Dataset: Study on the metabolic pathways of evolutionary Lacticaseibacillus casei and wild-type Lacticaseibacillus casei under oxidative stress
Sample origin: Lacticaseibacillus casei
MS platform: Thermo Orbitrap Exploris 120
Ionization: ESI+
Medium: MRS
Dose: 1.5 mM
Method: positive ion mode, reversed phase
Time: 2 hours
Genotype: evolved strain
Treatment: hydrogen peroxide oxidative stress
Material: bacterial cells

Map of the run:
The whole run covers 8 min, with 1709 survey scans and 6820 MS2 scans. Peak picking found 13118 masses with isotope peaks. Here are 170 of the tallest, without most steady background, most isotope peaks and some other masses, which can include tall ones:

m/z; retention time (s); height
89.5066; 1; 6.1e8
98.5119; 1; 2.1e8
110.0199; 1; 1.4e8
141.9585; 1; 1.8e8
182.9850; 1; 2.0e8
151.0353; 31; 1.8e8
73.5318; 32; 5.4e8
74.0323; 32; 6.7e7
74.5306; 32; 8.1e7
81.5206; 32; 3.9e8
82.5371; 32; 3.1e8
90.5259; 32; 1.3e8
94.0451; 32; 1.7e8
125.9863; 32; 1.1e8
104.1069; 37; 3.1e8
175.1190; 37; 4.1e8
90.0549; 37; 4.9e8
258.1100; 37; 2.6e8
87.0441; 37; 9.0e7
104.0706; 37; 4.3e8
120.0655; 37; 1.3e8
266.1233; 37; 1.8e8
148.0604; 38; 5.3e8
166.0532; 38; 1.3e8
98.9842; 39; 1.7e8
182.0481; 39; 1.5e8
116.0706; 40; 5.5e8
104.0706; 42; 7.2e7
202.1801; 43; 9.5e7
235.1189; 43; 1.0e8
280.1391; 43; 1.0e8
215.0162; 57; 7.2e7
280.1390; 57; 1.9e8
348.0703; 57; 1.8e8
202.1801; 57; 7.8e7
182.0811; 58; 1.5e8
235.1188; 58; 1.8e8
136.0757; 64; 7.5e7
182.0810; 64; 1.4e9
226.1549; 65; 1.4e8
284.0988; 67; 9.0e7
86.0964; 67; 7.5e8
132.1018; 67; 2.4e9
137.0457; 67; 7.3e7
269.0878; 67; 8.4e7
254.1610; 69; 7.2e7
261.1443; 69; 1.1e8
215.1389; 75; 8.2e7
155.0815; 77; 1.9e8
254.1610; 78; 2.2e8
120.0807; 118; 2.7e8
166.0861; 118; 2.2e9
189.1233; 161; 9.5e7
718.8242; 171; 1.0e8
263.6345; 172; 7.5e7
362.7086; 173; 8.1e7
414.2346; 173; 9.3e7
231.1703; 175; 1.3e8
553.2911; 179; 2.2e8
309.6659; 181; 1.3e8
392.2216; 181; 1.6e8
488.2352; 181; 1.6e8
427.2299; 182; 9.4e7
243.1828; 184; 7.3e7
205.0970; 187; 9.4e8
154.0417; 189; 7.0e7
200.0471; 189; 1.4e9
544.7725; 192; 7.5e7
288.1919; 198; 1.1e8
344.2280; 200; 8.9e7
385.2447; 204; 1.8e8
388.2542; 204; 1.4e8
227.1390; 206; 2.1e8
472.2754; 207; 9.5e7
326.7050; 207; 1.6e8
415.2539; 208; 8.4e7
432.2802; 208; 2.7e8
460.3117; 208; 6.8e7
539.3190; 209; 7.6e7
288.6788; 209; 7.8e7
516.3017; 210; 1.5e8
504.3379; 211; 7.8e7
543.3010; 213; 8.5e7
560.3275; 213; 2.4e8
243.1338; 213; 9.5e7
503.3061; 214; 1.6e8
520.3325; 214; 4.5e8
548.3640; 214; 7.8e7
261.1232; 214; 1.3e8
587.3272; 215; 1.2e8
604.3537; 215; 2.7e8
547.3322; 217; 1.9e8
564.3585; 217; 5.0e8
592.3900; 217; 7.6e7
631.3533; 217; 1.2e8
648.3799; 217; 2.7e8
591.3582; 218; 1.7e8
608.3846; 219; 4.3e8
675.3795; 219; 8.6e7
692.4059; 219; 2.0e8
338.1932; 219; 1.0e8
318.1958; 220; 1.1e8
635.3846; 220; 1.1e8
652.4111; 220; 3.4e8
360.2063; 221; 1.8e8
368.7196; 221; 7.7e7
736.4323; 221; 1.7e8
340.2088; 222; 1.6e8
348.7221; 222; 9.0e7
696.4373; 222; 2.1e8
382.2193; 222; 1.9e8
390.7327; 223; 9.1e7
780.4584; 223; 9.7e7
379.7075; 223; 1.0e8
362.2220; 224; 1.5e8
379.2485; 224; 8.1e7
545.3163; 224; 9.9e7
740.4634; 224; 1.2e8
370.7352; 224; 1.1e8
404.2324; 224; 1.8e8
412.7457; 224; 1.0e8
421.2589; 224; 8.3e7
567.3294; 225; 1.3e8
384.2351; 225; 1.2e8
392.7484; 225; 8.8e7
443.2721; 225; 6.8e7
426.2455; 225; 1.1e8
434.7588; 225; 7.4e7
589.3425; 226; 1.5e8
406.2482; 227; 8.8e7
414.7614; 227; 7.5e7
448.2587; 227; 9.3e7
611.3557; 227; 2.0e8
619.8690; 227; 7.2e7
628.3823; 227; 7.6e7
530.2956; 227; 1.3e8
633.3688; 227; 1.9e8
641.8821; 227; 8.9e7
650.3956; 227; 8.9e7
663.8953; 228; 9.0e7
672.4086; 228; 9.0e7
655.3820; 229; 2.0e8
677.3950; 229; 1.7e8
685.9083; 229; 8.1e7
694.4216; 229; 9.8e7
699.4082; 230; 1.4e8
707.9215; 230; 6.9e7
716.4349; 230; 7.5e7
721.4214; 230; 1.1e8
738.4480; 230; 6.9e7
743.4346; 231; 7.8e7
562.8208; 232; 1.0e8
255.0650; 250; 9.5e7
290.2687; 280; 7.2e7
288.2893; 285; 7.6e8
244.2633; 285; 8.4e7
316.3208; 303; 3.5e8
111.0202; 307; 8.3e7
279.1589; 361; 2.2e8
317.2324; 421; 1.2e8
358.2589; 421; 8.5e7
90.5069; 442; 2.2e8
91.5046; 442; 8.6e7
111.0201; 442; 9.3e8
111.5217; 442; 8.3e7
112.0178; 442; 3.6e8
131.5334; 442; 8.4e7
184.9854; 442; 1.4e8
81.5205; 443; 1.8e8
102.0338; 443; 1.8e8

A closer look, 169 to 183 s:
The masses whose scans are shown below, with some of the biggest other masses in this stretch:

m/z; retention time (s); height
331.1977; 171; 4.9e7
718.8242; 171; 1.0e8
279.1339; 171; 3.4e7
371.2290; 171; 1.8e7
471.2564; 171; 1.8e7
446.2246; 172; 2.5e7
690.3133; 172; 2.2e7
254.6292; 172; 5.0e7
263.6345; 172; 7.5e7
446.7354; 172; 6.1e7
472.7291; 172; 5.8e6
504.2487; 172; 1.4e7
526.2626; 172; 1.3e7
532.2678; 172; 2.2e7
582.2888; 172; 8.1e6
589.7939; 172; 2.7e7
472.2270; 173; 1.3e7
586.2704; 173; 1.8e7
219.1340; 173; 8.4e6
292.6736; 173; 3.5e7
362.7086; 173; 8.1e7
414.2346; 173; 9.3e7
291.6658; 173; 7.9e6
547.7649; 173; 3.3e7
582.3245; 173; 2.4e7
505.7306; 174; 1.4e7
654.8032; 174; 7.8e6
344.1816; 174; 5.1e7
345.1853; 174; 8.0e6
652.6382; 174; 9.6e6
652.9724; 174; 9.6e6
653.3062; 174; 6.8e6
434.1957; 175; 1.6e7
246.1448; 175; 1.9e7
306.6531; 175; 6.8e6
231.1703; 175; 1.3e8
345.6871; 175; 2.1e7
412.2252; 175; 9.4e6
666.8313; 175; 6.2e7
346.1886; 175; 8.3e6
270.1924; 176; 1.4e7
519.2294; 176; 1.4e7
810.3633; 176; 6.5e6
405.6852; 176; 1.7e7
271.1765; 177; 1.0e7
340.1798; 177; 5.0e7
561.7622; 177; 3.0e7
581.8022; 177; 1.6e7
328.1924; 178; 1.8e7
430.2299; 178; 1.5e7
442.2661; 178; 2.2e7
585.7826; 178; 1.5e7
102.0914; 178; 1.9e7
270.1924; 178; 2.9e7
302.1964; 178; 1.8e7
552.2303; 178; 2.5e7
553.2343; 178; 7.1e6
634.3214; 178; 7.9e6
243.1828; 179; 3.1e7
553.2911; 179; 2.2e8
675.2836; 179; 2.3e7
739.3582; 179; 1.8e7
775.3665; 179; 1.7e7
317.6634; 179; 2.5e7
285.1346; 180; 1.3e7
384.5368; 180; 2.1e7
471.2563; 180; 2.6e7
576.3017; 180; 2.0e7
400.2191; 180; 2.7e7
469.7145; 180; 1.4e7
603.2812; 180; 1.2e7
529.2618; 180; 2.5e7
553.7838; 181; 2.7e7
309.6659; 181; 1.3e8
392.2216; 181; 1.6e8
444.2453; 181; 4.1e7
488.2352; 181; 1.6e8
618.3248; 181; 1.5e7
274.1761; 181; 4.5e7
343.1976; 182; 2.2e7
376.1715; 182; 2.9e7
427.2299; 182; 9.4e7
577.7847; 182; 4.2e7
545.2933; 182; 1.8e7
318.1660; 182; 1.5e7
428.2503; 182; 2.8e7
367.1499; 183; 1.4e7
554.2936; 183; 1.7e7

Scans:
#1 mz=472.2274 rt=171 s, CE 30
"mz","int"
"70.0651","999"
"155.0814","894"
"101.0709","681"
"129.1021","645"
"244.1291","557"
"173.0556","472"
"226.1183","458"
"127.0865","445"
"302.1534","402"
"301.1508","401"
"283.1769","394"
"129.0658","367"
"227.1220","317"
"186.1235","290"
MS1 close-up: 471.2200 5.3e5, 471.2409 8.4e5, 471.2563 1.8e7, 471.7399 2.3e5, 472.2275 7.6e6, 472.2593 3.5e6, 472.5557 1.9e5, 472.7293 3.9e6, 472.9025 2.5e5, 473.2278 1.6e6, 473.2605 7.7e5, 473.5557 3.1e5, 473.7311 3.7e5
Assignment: Small ions: 173.0556 C6H9N2O4+, 155.0814 C7H11N2O2+, 129.1021 C6H13N2O+, 129.0658 C5H9N2O2+, 127.0865 C6H11N2O+, 101.0709 C4H9N2O+, 70.0651 C4H8N+. Often a marker: 70.0651 (proline immonium); isomers are possible. The spectrum may be mixed.

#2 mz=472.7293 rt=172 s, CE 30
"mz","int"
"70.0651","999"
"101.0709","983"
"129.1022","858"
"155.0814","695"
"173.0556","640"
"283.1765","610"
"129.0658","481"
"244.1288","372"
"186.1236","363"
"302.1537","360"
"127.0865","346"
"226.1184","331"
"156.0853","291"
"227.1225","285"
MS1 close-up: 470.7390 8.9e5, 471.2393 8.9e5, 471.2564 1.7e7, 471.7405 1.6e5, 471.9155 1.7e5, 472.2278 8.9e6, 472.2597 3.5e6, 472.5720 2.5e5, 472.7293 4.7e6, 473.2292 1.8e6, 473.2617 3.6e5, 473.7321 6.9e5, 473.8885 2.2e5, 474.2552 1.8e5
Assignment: Small ions: 173.0556 C6H9N2O4+, 155.0814 C7H11N2O2+, 129.1022 C6H13N2O+, 129.0658 C5H9N2O2+, 127.0865 C6H11N2O+, 101.0709 C4H9N2O+, 70.0651 C4H8N+. Often a marker: 70.0651 (proline immonium); isomers are possible. The spectrum may be mixed.

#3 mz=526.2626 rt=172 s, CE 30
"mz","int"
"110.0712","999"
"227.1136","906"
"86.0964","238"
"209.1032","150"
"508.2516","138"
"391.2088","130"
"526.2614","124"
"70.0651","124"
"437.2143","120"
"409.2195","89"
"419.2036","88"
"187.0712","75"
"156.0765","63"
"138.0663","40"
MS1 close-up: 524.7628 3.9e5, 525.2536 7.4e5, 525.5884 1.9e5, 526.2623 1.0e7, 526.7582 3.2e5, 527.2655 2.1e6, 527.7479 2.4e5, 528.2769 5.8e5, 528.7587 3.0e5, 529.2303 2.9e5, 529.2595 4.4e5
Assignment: Ion C22H36N7O8+, likely [M+H]+ of C22H35N7O8; structure open. (p = 0.98). Likely class: Polypeptides.
Assigned peaks: 526.2614: C22H36N7O8+ (precursor); 508.2516: C22H34N7O7+ loss of H2O; 437.2143: C19H29N6O6+ loss of C3H7NO2; 419.2036: C19H27N6O5+ loss of C3H9NO3; 409.2195: C18H29N6O5+ loss of C4H7NO3; 391.2088: C18H27N6O4+ loss of C4H9NO4; 227.1136: C9H15N4O3+; 209.1032: C9H13N4O2+; 187.0712: C7H11N2O4+; 156.0765: C6H10N3O2+; 138.0663: C6H8N3O+; 110.0712: C5H8N3+; 86.0964: C5H12N+; 70.0651: C4H8N+
Chance of each structure for C22H35N7O8 [M+H]+: 14% CCC(C)C(NC(=O)CNC(=O)C(N)CCC(=O)O)C(=O)NC(Cc1cnc[nH]1)C(=O)NC(C)C(=O)O (in silico); 8% CC(C)CC(NC(=O)CNC(=O)C(N)CCC(=O)O)C(=O)NC(Cc1cnc[nH]1)C(=O)NC(C)C(=O)O; 78% something else

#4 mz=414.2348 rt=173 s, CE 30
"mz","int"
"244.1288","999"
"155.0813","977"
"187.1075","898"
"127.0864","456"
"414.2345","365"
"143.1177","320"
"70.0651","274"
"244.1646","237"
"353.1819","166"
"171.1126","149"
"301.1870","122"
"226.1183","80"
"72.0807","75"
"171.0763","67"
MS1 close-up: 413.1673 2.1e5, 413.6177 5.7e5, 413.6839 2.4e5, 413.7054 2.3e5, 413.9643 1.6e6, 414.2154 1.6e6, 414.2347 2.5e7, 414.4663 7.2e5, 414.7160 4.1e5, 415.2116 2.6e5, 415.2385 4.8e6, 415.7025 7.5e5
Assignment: [M+H]+ of C18H31N5O6; probably CC(N)C(=O)NC(C(=O)NCC(=O)N1CCCC1C(=O)NC(C)C(=O)O)C(C)C or a near isomer. (p = 0.71). Likely class: Polypeptides.
Assigned peaks: 414.2345: C18H32N5O6+ (precursor); 353.1819: C16H25N4O5+ loss of C2H7NO; 301.1870: C13H25N4O4+ loss of C5H7NO2; 244.1646: C11H22N3O3+ loss of C7H10N2O3; 244.1288: C10H18N3O4+ loss of C8H14N2O2; 226.1183: C10H16N3O3+ loss of C8H16N2O3; 187.1075: C8H15N2O3+; 171.1126: C8H15N2O2+; 171.0763: C7H11N2O3+; 155.0813: C7H11N2O2+; 143.1177: C7H15N2O+; 127.0864: C6H11N2O+; 72.0807: C4H10N+; 70.0651: C4H8N+

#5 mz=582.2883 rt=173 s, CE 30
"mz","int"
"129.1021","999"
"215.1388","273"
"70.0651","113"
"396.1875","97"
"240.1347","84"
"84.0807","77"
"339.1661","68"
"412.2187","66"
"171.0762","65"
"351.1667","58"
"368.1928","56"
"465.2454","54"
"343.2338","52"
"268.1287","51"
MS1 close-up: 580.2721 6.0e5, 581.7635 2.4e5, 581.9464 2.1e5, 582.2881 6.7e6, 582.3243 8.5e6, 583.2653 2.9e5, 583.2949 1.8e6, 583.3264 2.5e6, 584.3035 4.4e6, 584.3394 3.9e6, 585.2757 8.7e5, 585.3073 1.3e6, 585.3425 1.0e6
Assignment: Small ions: 171.0762 C7H11N2O3+, 129.1021 C6H13N2O+, 84.0807 C5H10N+, 70.0651 C4H8N+. Tentative formulas, best first: C25H40N7O9+ 0.27. The spectrum may be mixed.

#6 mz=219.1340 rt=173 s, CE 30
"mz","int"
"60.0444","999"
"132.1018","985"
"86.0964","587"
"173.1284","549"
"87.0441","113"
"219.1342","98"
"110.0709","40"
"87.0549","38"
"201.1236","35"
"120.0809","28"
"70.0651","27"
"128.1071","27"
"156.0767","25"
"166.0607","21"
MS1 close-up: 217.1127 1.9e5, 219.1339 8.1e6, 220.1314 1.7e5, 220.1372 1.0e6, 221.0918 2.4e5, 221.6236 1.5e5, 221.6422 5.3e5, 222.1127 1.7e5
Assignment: Serylleucine, C9H18N2O4, [M+H]+, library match (level 2). SMILES CC(C)CC(NC(=O)C(N)CO)C(=O)O A positional isomer or stereoisomer could give the same spectrum. Compound class: Carboxylic acids and derivatives.
Assigned peaks: 219.1342: C9H19N2O4+ (precursor); 201.1236: C9H17N2O3+ loss of H2O; 173.1284: C8H17N2O2+ loss of CH2O2; 132.1018: C6H14NO2+ loss of C3H5NO2; 128.1071: C7H14NO+ loss of C2H5NO3; 87.0549: C3H7N2O+ loss of C6H12O3; 86.0964: C5H12N+ loss of C4H7NO4; 70.0651: C4H8N+ loss of C5H11NO4; 60.0444: C2H6NO+ loss of C7H13NO3

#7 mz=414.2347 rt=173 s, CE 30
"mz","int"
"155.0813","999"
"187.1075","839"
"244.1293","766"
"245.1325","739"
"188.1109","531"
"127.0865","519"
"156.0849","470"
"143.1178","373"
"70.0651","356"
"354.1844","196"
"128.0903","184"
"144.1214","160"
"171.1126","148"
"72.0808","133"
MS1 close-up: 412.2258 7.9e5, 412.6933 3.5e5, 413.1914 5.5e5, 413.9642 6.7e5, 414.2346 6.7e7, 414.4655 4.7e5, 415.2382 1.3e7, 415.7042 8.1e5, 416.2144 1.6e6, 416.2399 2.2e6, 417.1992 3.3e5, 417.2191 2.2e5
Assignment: [M+H]+ of C18H31N5O6; a weak lead is CC(N)C(=O)NC(C(=O)NCC(=O)N1CCCC1C(=O)NC(C)C(=O)O)C(C)C or something close to it. (p = 0.50). Likely class: Polypeptides.
Assigned peaks: 244.1293: C10H18N3O4+ loss of C8H14N2O2; 187.1075: C8H15N2O3+; 171.1126: C8H15N2O2+; 155.0813: C7H11N2O2+; 143.1178: C7H15N2O+; 127.0865: C6H11N2O+; 72.0808: C4H10N+; 70.0651: C4H8N+
Chance of each structure for C18H31N5O6 [M+H]+: 28% CC(N)C(=O)NC(C(=O)NCC(=O)N1CCCC1C(=O)NC(C)C(=O)O)C(C)C; 72% something else

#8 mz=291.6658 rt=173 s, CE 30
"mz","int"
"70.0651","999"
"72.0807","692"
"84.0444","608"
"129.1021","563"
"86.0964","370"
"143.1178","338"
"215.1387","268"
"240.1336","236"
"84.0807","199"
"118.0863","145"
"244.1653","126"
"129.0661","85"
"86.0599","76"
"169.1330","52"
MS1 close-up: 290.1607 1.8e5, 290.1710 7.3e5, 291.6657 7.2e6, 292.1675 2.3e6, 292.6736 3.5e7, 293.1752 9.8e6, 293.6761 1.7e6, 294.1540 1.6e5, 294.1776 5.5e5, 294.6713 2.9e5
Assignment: Small ions: 86.0964 C5H12N+, 86.0599 C4H8NO+, 84.0807 C5H10N+, 84.0444 C4H6NO+, 72.0807 C4H10N+, 70.0651 C4H8N+. Often a marker: 86.0964 (leucine or isoleucine immonium), 84.0807 (lysine or pipecolate immonium), 84.0444 (glutamate or glutamine fragment); isomers are possible.

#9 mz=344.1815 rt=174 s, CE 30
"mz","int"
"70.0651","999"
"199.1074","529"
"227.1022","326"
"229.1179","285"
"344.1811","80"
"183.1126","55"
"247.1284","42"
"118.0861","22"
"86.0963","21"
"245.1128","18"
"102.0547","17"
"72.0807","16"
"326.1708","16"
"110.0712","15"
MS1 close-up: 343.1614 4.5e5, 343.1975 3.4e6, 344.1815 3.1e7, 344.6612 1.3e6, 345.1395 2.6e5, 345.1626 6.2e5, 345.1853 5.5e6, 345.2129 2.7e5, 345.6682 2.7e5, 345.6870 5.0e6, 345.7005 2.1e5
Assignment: [M+H]+ of C15H25N3O6; probably Pro-Glu-Val, CC(C)C(NC(=O)C(CCC(=O)O)NC(=O)C1CCCN1)C(=O)O or a near isomer. (p = 0.77). Likely class: Carboxylic acids and derivatives.
Assigned peaks: 344.1811: C15H26N3O6+ (precursor); 247.1284: C10H19N2O5+ loss of C5H7NO; 229.1179: C10H17N2O4+ loss of C5H9NO2; 227.1022: C10H15N2O4+ loss of C5H11NO2; 199.1074: C9H15N2O3+ loss of C6H11NO3; 183.1126: C9H15N2O2+ loss of C6H11NO4; 70.0651: C4H8N+

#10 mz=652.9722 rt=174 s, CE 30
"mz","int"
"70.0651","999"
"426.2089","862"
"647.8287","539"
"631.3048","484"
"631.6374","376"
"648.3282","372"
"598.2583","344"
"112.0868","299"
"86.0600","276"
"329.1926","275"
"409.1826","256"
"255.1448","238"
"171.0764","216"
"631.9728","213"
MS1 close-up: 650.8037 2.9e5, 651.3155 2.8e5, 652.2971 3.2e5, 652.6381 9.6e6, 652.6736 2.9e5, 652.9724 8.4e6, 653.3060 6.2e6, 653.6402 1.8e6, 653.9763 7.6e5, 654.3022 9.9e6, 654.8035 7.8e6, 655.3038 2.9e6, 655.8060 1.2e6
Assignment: Small ions: 171.0764 C7H11N2O3+, 112.0868 C5H10N3+, 86.0600 C4H8NO+, 70.0651 C4H8N+. Often a marker: 70.0651 (proline immonium); isomers are possible. The spectrum may be mixed.

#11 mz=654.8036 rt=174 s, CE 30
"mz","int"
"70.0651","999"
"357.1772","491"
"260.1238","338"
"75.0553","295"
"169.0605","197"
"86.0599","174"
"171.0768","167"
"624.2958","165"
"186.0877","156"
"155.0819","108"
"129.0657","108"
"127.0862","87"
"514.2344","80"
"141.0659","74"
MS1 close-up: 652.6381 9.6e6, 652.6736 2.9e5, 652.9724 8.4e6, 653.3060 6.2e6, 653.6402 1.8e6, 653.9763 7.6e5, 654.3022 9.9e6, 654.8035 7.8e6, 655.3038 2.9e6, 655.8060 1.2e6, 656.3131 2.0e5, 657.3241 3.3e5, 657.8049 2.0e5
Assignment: Small ions: 171.0768 C7H11N2O3+, 169.0605 C7H9N2O3+, 141.0659 C6H9N2O2+, 129.0657 C5H9N2O2+, 127.0862 C6H11N2O+, 86.0599 C4H8NO+, 75.0553 C2H7N2O+, 70.0651 C4H8N+. Often a marker: 70.0651 (proline immonium); isomers are possible. The spectrum may be mixed.

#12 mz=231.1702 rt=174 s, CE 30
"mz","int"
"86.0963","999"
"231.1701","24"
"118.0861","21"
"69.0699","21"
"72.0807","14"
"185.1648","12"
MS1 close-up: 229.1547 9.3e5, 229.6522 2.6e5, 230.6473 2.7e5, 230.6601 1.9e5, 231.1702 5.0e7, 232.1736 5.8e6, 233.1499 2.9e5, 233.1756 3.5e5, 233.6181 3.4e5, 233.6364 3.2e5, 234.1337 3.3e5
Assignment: [M+H]+ of C11H22N2O3; a weak lead is H-Ile-Val-OH, CCC(C)C(N)C(=O)NC(C(=O)O)C(C)C or something close to it. (p = 0.52). Likely class: Carboxylic acids and derivatives.
Assigned peaks: 231.1701: C11H23N2O3+ (precursor); 86.0963: C5H12N+ loss of C6H11NO3

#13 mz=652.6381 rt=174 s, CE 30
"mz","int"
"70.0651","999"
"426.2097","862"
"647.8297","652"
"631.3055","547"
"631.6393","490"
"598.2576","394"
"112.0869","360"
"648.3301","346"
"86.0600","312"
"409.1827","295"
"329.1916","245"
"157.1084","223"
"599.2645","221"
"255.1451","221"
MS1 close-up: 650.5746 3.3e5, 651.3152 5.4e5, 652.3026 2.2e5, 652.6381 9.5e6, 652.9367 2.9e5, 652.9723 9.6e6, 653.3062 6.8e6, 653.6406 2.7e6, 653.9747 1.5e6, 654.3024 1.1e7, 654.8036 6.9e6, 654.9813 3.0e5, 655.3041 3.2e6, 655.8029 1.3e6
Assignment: Small ions: 157.1084 C6H13N4O+, 112.0869 C5H10N3+, 86.0600 C4H8NO+, 70.0651 C4H8N+. Often a marker: 70.0651 (proline immonium); isomers are possible. The spectrum may be mixed.

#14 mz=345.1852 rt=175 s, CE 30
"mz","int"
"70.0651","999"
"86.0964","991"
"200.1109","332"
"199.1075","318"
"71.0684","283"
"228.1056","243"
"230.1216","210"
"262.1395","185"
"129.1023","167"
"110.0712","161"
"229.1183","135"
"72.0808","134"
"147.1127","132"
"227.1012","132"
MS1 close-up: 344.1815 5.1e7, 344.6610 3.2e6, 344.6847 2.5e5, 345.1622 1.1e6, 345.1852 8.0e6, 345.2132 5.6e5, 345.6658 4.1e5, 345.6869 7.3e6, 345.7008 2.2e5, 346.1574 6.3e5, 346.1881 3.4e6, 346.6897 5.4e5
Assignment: [M+H]+ of C15H25N3O6; probably Pro-Glu-Val, CC(C)C(NC(=O)C(CCC(=O)O)NC(=O)C1CCCN1)C(=O)O or a near isomer. What was isolated is the M+1 isotope of that ion. (p = 0.72) The spectrum may be mixed.

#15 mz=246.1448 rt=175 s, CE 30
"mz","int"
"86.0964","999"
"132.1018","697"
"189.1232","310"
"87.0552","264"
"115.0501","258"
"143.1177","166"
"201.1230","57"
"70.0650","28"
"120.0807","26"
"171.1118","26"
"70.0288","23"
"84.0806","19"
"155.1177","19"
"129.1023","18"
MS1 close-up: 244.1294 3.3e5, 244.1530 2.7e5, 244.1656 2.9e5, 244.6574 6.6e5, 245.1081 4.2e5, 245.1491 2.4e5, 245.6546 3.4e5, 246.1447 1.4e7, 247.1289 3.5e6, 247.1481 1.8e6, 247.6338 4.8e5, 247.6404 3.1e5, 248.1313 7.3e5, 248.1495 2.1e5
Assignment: [M+H]+ of C10H19N3O4; a weak lead is Gly-Gly-Leu, CC(C)CC(NC(=O)CNC(=O)CN)C(=O)O or something close to it. (p = 0.62). Likely class: Carboxylic acids and derivatives.
Assigned peaks: 201.1230: C9H17N2O3+ loss of CH3NO; 189.1232: C8H17N2O3+ loss of C2H3NO; 143.1177: C7H15N2O+ loss of C3H5NO3; 132.1018: C6H14NO2+ loss of C4H6N2O2; 115.0501: C4H7N2O2+ loss of C6H13NO2; 87.0552: C3H7N2O+ loss of C7H13NO3; 86.0964: C5H12N+ loss of C5H8N2O4

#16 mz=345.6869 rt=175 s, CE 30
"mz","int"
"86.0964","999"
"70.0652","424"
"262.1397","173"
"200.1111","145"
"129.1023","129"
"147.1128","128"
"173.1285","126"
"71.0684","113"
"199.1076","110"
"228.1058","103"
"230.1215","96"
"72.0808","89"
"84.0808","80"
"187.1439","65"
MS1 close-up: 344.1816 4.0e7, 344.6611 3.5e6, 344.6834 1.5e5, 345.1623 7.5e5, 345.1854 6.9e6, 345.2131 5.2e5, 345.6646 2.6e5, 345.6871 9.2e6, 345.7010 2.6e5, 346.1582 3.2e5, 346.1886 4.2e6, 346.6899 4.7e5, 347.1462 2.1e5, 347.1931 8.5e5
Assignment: Reads as multiply charged ion. This ion alone may not settle the call. (p = 0.90) The spectrum may be mixed.

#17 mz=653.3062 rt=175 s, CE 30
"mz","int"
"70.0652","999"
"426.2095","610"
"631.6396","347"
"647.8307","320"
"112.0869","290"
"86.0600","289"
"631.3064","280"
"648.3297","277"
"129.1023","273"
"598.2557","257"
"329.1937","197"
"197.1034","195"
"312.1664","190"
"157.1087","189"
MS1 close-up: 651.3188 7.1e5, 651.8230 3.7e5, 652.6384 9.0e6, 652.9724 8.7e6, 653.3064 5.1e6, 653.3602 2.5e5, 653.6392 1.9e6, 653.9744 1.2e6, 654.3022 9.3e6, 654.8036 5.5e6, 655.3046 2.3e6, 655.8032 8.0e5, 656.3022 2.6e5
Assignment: Small ions: 157.1087 C6H13N4O+, 129.1023 C6H13N2O+, 112.0869 C5H10N3+, 86.0600 C4H8NO+, 70.0652 C4H8N+. Often a marker: 70.0652 (proline immonium); isomers are possible. The spectrum may be mixed.

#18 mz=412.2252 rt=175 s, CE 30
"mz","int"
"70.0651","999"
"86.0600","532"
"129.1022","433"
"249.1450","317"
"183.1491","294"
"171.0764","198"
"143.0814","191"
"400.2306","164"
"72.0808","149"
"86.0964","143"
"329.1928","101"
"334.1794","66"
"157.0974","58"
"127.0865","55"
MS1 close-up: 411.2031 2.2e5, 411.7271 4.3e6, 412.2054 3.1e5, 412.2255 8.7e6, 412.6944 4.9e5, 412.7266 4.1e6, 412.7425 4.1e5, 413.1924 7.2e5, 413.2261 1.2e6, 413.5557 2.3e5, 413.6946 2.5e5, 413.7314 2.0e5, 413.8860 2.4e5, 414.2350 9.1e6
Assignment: Small ions: 171.0764 C7H11N2O3+, 157.0974 C7H13N2O2+, 143.0814 C6H11N2O2+, 129.1022 C6H13N2O+, 127.0865 C6H11N2O+, 86.0964 C5H12N+, 86.0600 C4H8NO+, 72.0808 C4H10N+, 70.0651 C4H8N+. Often a marker: 70.0651 (proline immonium); isomers are possible. The spectrum may be mixed.

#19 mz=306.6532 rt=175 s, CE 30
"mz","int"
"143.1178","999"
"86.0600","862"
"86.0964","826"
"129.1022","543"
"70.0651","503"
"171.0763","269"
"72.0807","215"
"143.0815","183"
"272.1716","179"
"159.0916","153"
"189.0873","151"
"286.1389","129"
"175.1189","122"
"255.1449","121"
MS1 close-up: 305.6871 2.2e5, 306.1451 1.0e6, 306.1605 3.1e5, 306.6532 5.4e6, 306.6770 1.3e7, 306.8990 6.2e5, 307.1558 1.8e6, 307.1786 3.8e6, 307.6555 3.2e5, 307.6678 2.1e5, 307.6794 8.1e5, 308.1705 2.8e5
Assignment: Small ions: 86.0964 C5H12N+, 86.0600 C4H8NO+, 72.0807 C4H10N+, 70.0651 C4H8N+. Often a marker: 86.0964 (leucine or isoleucine immonium), 70.0651 (proline immonium); isomers are possible. The spectrum may be mixed.

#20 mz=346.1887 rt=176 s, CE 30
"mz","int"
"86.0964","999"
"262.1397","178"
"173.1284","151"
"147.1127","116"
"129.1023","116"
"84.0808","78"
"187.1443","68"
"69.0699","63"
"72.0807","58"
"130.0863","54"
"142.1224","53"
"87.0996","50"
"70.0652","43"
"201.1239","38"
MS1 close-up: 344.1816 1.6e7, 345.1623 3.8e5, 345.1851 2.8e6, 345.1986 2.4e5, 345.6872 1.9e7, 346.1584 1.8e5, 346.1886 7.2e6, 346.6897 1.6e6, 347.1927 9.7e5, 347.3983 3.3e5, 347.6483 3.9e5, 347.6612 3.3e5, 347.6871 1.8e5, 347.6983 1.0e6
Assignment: Small ions: 173.1284 C8H17N2O2+, 147.1127 C6H15N2O2+, 142.1224 C8H16NO+, 130.0863 C6H12NO2+, 129.1023 C6H13N2O+, 86.0964 C5H12N+, 84.0808 C5H10N+, 72.0807 C4H10N+, 69.0699 C5H9+. Often a marker: 86.0964 (leucine or isoleucine immonium); isomers are possible. The spectrum may be mixed.

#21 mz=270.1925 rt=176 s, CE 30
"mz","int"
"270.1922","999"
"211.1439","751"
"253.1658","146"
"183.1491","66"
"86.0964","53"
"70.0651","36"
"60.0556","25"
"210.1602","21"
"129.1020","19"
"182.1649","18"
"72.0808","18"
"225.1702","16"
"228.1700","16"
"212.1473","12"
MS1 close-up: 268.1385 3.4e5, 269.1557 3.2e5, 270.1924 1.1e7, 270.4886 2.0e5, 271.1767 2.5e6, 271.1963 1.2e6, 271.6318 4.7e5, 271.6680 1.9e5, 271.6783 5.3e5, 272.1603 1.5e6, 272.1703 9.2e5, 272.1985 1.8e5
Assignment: [M+H]+ of C12H23N5O2; a weak lead is cyclo(L-Leu-Arg), CC(C)CC1NC(=O)C(CCCNC(=N)N)NC1=O or something close to it. (p = 0.51). Likely class: Carboxylic acids and derivatives.
Assigned peaks: 270.1922: C12H24N5O2+ (precursor); 253.1658: C12H21N4O2+ loss of NH3; 211.1439: C11H19N2O2+ loss of CH5N3; 183.1491: C10H19N2O+ loss of C2H5N3O; 86.0964: C5H12N+ loss of C7H12N4O2; 70.0651: C4H8N+
Chance of each structure for C12H23N5O2 [M+H]+: 36% cyclo(L-Leu-Arg), CC(C)CC1NC(=O)C(CCCNC(=N)N)NC1=O; 8% CCC(C)C1NC(=O)C(CCCNC(=N)N)NC1=O (in silico); 56% something else

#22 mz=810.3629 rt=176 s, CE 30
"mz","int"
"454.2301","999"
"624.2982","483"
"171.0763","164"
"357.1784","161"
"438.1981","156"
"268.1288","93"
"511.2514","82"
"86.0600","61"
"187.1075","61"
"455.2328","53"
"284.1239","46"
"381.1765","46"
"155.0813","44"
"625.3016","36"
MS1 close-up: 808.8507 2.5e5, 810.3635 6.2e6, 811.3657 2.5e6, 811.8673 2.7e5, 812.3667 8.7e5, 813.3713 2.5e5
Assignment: Ion C34H52N9O14+, likely [M+H]+ of C34H51N9O14; structure open. (p = 0.73).
Assigned peaks: 511.2514: C22H35N6O8+; 438.1981: C19H28N5O7+; 357.1784: C16H21N8O2+; 284.1239: C12H18N3O5+; 268.1288: C12H18N3O4+; 187.1075: C8H15N2O3+; 171.0763: C7H11N2O3+; 155.0813: C7H11N2O2+; 86.0600: C4H8NO+
Chance of each structure for C34H51N9O14 [M+H]+: 14% CC(NC(=O)C1CCCN1C(=O)CNC(=O)C1CC(O)CN1C(=O)C1CCCN1C(=O)CNC(=O)C1CC(O)CN1C(=O)C(CCC(=O)O)NC(=O)CN)C(=O)O (in silico); 86% something else

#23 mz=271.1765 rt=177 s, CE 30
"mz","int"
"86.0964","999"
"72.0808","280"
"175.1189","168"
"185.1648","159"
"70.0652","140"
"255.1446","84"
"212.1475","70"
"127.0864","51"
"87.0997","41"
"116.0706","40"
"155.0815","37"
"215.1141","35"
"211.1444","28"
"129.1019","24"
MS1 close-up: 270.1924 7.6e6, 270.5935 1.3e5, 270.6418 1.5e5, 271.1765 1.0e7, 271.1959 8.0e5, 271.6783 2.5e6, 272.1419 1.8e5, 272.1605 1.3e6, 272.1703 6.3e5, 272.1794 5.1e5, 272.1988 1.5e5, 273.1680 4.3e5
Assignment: Tentative composition C12H23N4O3+. (p = 0.81).
Assigned peaks: 255.1446: C11H19N4O3+ loss of CH4; 185.1648: C10H21N2O+ loss of C2H2N2O2; 175.1189: C6H15N4O2+ loss of C6H8O; 127.0864: C6H11N2O+ loss of C6H12N2O2; 116.0706: C5H10NO2+ loss of C7H13N3O; 86.0964: C5H12N+ loss of C7H11N3O3; 72.0808: C4H10N+ loss of C8H13N3O3; 70.0652: C4H8N+

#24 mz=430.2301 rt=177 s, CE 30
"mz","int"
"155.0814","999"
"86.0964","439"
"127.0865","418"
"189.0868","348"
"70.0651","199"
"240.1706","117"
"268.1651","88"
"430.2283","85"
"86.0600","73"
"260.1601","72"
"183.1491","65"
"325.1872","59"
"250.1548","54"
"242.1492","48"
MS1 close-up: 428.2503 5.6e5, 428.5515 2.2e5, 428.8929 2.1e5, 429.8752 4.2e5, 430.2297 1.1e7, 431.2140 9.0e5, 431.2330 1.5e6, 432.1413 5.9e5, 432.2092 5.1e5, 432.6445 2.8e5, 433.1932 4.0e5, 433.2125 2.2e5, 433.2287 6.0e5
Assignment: Ion C18H32N5O7+, likely [M+H]+ of C18H31N5O7; structure open. (p = 0.74). Likely class: Polypeptides.
Assigned peaks: 430.2283: C18H32N5O7+ (precursor); 325.1872: C15H25N4O4+ loss of C3H7NO3; 268.1651: C13H22N3O3+ loss of C5H10N2O4; 260.1601: C11H22N3O4+ loss of C7H10N2O3; 250.1548: C13H20N3O2+ loss of C5H12N2O5; 242.1492: C11H20N3O3+ loss of C7H12N2O4; 240.1706: C12H22N3O2+ loss of C6H10N2O5; 189.0868: C7H13N2O4+; 183.1491: C10H19N2O+; 155.0814: C7H11N2O2+; 127.0865: C6H11N2O+; 86.0964: C5H12N+; 86.0600: C4H8NO+; 70.0651: C4H8N+
Chance of each structure for C18H31N5O7 [M+H]+: 7% CC(C)CC(NC(=O)C1CCCN1C(=O)CN)C(=O)NCC(=O)NC(CO)C(=O)O; 4% CCC(C)C(NC(=O)C1CCCN1C(=O)CN)C(=O)NCC(=O)NC(CO)C(=O)O; 89% something else

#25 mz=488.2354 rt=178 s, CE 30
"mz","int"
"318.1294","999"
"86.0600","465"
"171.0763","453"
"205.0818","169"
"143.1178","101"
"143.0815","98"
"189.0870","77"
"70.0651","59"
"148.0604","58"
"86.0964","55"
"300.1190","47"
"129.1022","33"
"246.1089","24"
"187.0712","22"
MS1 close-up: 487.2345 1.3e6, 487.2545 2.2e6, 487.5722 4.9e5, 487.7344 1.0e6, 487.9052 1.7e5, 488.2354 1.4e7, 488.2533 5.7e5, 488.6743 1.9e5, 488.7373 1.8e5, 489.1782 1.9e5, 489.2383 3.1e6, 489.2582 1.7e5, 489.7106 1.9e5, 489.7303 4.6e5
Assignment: [M+H]+ of C20H33N5O9; a weak lead is CC(C)CC(NC(=O)CN)C(=O)N1CC(O)CC1C(=O)NCC(=O)NC(CCC(=O)O)C(=O)O or something close to it. (p = 0.52). Likely class: Carboxylic acids and derivatives.
Assigned peaks: 318.1294: C12H20N3O7+ loss of C8H14N2O2; 300.1190: C12H18N3O6+ loss of C8H16N2O3; 205.0818: C7H13N2O5+; 189.0870: C7H13N2O4+; 171.0763: C7H11N2O3+; 148.0604: C5H10NO4+; 143.1178: C7H15N2O+; 143.0815: C6H11N2O2+; 86.0964: C5H12N+; 86.0600: C4H8NO+; 70.0651: C4H8N+
Chance of each structure for C20H33N5O9 [M+H]+: 41% CC(C)CC(NC(=O)CN)C(=O)N1CC(O)CC1C(=O)NCC(=O)NC(CCC(=O)O)C(=O)O; 4% CCC(C)C(NC(=O)CN)C(=O)N1CC(O)CC1C(=O)NCC(=O)NC(CCC(=O)O)C(=O)O (in silico); 55% something else

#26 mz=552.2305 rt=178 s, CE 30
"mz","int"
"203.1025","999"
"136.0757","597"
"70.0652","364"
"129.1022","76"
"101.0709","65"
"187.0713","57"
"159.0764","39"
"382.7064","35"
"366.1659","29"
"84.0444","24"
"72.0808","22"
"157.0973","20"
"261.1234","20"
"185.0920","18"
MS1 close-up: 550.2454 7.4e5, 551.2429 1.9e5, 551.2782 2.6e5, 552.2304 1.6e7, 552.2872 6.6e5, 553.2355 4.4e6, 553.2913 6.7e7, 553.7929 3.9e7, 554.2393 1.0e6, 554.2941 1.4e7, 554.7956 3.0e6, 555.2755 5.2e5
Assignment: [M+H]+ of C24H33N5O10; a weak lead is CC(NC(=O)C(N)CC(=O)O)C(=O)NC(Cc1ccc(O)cc1)C(=O)N1CCCC1C(=O)NC(CO)C(=O)O or something close to it. (p = 0.52). Likely class: Polypeptides.
Assigned peaks: 203.1025: C8H15N2O4+; 187.0713: C7H11N2O4+; 136.0757: C8H10NO+; 129.1022: C6H13N2O+; 101.0709: C4H9N2O+; 70.0652: C4H8N+
Chance of each structure for C24H33N5O10 [M+H]+: 24% CC(NC(=O)C(N)CC(=O)O)C(=O)NC(Cc1ccc(O)cc1)C(=O)N1CCCC1C(=O)NC(CO)C(=O)O; 3% NCC(=O)NC(CCC(=O)O)C(=O)NC(Cc1ccc(O)cc1)C(=O)N1CCCC1C(=O)NC(CO)C(=O)O (in silico); 73% something else

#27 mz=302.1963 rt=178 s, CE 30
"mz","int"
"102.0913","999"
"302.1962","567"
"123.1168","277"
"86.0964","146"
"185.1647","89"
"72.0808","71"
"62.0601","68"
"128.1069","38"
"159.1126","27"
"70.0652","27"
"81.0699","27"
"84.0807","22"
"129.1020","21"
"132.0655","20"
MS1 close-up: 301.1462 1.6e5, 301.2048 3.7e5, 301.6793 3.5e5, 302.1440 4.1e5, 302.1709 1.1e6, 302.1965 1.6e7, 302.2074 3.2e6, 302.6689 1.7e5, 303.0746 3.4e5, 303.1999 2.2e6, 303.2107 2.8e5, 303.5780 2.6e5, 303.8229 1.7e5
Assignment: Ion C15H28NO5+, likely [M+H]+ of C15H27NO5; structure open. (p = 0.71).
Assigned peaks: 302.1962: C15H28NO5+ (precursor); 123.1168: C9H15+ loss of C6H13NO5; 102.0913: C5H12NO+; 86.0964: C5H12N+; 72.0808: C4H10N+; 62.0601: C2H8NO+
Chance of each structure for C15H27NO5 [M+H]+: 18% CC1(C)CC(OC(=O)CCC(=O)O)CC(C)(C)N1CCO; 5% CCON1C(C)(C)CC(OC(=O)CCC(=O)O)CC1(C)C; 77% something else

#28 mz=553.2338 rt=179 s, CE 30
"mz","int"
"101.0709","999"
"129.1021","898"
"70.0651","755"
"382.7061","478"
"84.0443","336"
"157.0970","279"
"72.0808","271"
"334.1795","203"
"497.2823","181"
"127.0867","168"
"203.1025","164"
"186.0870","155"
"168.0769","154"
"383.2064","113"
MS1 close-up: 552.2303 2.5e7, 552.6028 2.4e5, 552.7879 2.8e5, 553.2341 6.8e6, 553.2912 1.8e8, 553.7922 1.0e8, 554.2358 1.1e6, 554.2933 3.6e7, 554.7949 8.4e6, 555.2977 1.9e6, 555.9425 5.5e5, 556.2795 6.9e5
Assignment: [M+H]+ of C24H33N5O10; a weak lead is CC(NC(=O)C(N)CC(=O)O)C(=O)NC(Cc1ccc(O)cc1)C(=O)N1CCCC1C(=O)NC(CO)C(=O)O or something close to it. (p = 0.51) Likely class: Polypeptides. What was isolated is the M+1 isotope of that ion. The spectrum may be mixed.

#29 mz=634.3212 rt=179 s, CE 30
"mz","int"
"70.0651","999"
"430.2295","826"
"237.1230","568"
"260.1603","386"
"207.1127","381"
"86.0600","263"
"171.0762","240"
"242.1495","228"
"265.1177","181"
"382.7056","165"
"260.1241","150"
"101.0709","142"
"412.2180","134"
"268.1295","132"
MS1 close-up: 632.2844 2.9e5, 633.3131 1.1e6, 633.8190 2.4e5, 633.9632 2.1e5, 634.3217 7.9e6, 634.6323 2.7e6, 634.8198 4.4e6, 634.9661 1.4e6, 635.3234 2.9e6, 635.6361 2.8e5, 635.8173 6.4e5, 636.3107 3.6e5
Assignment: Small ions: 171.0762 C7H11N2O3+, 101.0709 C4H9N2O+, 86.0600 C4H8NO+, 70.0651 C4H8N+. Often a marker: 70.0651 (proline immonium); isomers are possible. The spectrum may be mixed.

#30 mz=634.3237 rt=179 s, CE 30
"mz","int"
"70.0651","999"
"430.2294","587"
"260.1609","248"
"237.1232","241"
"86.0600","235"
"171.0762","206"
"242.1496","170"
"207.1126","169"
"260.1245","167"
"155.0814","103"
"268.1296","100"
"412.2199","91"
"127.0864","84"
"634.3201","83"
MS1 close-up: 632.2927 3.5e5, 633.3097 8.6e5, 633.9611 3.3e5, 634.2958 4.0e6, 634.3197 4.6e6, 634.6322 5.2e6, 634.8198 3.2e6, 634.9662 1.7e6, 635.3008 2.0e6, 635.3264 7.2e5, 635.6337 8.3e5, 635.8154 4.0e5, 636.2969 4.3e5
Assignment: Small ions: 171.0762 C7H11N2O3+, 155.0814 C7H11N2O2+, 127.0864 C6H11N2O+, 86.0600 C4H8NO+, 70.0651 C4H8N+. Often a marker: 70.0651 (proline immonium); isomers are possible. Tentative formulas, best first: C34H44N5O7+ 0.14. The spectrum may be mixed.

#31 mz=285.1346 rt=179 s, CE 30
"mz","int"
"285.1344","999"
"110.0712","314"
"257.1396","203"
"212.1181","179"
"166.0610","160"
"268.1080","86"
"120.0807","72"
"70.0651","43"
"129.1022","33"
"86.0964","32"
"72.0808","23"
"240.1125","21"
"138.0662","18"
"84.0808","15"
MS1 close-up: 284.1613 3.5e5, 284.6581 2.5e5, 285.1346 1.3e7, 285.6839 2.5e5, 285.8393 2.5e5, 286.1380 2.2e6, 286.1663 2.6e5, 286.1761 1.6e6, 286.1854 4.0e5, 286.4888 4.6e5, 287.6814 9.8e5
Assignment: [M+H]+ of C15H16N4O2; a weak lead is CYCLO(-HIS-PHE), O=C1NC(Cc2cnc[nH]2)C(=O)NC1Cc1ccccc1 or something close to it. (p = 0.63). Likely class: Carboxylic acids and derivatives.
Assigned peaks: 285.1344: C15H17N4O2+ (precursor); 268.1080: C15H14N3O2+ loss of NH3; 257.1396: C14H17N4O+ loss of CO; 240.1125: C14H14N3O+ loss of CH3NO; 212.1181: C13H14N3+ loss of C2H3NO2; 166.0610: C7H8N3O2+ loss of C8H9N; 138.0662: C6H8N3O+ loss of C9H9NO; 120.0807: C8H10N+ loss of C7H7N3O2; 110.0712: C5H8N3+ loss of C10H9NO2; 86.0964: C5H12N+ loss of C10H5N3O2; 84.0808: C5H10N+; 72.0808: C4H10N+; 70.0651: C4H8N+

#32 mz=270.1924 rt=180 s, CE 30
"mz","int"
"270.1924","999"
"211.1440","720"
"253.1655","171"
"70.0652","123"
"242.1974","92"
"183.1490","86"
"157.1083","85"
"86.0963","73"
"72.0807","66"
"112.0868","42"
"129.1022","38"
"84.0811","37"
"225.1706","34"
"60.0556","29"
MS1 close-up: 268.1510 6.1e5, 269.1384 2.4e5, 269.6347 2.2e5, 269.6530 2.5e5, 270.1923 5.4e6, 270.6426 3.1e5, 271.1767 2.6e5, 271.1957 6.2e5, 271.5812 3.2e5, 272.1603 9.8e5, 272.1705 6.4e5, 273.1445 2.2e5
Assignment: [M+H]+ of C12H23N5O2; a weak lead is cyclo(L-Leu-Arg), CC(C)CC1NC(=O)C(CCCNC(=N)N)NC1=O or something close to it. (p = 0.55). Likely class: Carboxylic acids and derivatives.
Assigned peaks: 270.1924: C12H24N5O2+ (precursor); 253.1655: C12H21N4O2+ loss of NH3; 242.1974: C11H24N5O+ loss of CO; 225.1706: C11H21N4O+ loss of CH3NO; 211.1440: C11H19N2O2+ loss of CH5N3; 183.1490: C10H19N2O+ loss of C2H5N3O; 157.1083: C6H13N4O+ loss of C6H11NO; 129.1022: C6H13N2O+ loss of C6H11N3O; 112.0868: C5H10N3+ loss of C7H14N2O2; 86.0963: C5H12N+ loss of C7H12N4O2; 84.0811: C5H10N+ loss of C7H14N4O2; 72.0807: C4H10N+ loss of C8H14N4O2; 70.0652: C4H8N+

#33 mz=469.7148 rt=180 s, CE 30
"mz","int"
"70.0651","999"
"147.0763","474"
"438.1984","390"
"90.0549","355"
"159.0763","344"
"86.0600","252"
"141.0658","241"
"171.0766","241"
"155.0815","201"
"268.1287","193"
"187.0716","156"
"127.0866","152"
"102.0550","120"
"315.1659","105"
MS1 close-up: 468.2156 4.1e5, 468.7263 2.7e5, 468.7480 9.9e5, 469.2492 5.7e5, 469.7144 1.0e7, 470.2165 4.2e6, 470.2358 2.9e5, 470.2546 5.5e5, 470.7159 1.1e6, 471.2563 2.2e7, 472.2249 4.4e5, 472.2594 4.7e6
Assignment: Small ions: 171.0766 C7H11N2O3+, 159.0763 C6H11N2O3+, 155.0815 C7H11N2O2+, 147.0763 C5H11N2O3+, 141.0658 C6H9N2O2+, 127.0866 C6H11N2O+, 102.0550 C4H8NO2+, 90.0549 C3H8NO2+, 86.0600 C4H8NO+, 70.0651 C4H8N+. Often a marker: 70.0651 (proline immonium); isomers are possible.

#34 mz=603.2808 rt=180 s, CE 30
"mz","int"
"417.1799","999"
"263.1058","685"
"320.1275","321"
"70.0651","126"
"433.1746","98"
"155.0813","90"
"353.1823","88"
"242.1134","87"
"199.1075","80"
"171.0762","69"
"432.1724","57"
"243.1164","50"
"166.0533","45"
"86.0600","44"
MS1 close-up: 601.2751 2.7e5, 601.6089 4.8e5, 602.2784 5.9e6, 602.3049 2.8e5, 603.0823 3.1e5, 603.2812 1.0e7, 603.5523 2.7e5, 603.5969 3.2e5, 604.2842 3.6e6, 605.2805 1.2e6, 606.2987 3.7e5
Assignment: Ion C25H43N6O9S+, likely [M+H]+ of C25H42N6O9S; structure open. (p = 0.73). Likely class: Polypeptides.
Assigned peaks: 433.1746: C17H29N4O7S+ loss of C8H14N2O2; 432.1724: C16H26N5O9+ loss of C9H17NS; 417.1799: C17H29N4O6S+ loss of C8H14N2O3; 353.1823: C16H25N4O5+; 242.1134: C10H16N3O4+; 199.1075: C9H15N2O3+; 171.0762: C7H11N2O3+; 166.0533: C5H12NO3S+; 155.0813: C7H11N2O2+; 86.0600: C4H8NO+; 70.0651: C4H8N+

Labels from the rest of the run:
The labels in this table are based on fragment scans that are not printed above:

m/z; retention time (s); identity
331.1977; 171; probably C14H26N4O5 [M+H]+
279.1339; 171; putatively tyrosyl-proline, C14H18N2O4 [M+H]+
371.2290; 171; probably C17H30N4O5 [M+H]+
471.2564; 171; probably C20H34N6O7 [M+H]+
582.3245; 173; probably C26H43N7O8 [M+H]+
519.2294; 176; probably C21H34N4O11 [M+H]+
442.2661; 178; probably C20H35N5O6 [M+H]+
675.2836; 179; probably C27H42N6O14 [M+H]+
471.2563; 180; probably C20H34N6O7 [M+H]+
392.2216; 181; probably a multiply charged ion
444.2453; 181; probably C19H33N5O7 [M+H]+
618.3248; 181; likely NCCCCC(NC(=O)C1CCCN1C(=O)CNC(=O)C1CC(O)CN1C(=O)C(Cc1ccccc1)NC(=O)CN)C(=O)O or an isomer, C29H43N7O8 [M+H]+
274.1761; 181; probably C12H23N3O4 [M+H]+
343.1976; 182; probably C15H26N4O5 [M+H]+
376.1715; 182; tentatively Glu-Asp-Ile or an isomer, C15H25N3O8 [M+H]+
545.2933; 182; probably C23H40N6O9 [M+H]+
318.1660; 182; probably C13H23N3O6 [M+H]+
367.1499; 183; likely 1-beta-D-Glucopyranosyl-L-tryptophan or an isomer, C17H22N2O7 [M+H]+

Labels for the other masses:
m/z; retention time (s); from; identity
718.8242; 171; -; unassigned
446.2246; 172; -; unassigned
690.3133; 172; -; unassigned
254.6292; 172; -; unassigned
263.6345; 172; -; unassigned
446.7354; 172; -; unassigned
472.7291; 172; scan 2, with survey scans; probably an isotope peak of 472.2270
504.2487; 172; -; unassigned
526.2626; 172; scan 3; probably C22H35N7O8 [M+H]+
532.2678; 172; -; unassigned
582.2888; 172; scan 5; unassigned
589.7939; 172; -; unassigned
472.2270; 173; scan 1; unassigned
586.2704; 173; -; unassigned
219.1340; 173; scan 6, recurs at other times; putatively Serylleucine or an isomer, C9H18N2O4 [M+H]+ (perhaps background, or a peak's tail)
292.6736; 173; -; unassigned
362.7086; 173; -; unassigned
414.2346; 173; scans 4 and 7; likely CC(N)C(=O)NC(C(=O)NCC(=O)N1CCCC1C(=O)NC(C)C(=O)O)C(C)C or an isomer, C18H31N5O6 [M+H]+
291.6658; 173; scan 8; unassigned
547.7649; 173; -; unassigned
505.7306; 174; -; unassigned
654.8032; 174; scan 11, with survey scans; probably an isotope peak of 654.3021
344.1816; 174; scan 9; likely Pro-Glu-Val or an isomer, C15H25N3O6 [M+H]+
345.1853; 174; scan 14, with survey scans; probably an isotope peak of 344.1816
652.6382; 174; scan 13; unassigned
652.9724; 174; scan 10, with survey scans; probably an isotope peak of 652.6382
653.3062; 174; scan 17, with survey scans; probably an isotope peak of 652.6382
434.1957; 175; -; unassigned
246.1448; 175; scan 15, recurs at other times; tentatively Gly-Gly-Leu or an isomer, C10H19N3O4 [M+H]+ (perhaps background, or a peak's tail)
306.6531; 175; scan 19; unassigned
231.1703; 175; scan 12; tentatively H-Ile-Val-OH or an isomer, C11H22N2O3 [M+H]+
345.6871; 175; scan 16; probably a multiply charged ion
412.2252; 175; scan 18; unassigned
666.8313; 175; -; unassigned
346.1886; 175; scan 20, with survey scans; probably an isotope peak of 345.6871
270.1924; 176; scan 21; tentatively cyclo(L-Leu-Arg) or an isomer, C12H23N5O2 [M+H]+
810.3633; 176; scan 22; probably C34H51N9O14 [M+H]+
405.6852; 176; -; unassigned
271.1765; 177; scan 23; tentatively C12H23N4O3+
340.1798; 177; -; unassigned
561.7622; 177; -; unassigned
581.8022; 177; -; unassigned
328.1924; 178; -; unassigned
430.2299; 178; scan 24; probably C18H31N5O7 [M+H]+
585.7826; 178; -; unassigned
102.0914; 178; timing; probably an in-source fragment of the molecule that gives 302.1964 (C15H27NO5)
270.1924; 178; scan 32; tentatively cyclo(L-Leu-Arg) or an isomer, C12H23N5O2 [M+H]+
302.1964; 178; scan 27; probably C15H27NO5 [M+H]+
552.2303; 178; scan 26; tentatively CC(NC(=O)C(N)CC(=O)O)C(=O)NC(Cc1ccc(O)cc1)C(=O)N1CCCC1C(=O)NC(CO)C(=O)O or an isomer, C24H33N5O10 [M+H]+
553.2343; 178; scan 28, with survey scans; probably an isotope peak of 552.2303
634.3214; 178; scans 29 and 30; unassigned
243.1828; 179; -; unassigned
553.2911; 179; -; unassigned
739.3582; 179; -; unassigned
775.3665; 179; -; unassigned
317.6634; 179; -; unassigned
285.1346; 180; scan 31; tentatively CYCLO(-HIS-PHE) or an isomer, C15H16N4O2 [M+H]+
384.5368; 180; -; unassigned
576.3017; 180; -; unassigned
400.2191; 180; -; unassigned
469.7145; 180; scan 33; unassigned
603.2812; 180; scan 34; probably C25H42N6O9S [M+H]+
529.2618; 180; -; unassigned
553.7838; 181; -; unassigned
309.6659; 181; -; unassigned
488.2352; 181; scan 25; tentatively CC(C)CC(NC(=O)CN)C(=O)N1CC(O)CC1C(=O)NCC(=O)NC(CCC(=O)O)C(=O)O or an isomer, C20H33N5O9 [M+H]+
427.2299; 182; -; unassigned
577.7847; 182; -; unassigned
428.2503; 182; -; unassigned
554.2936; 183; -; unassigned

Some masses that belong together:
- At 178 s, 2 masses probably come from one molecule, C15H27NO5: 302.1964 [M+H]+ and 102.0914 fragment.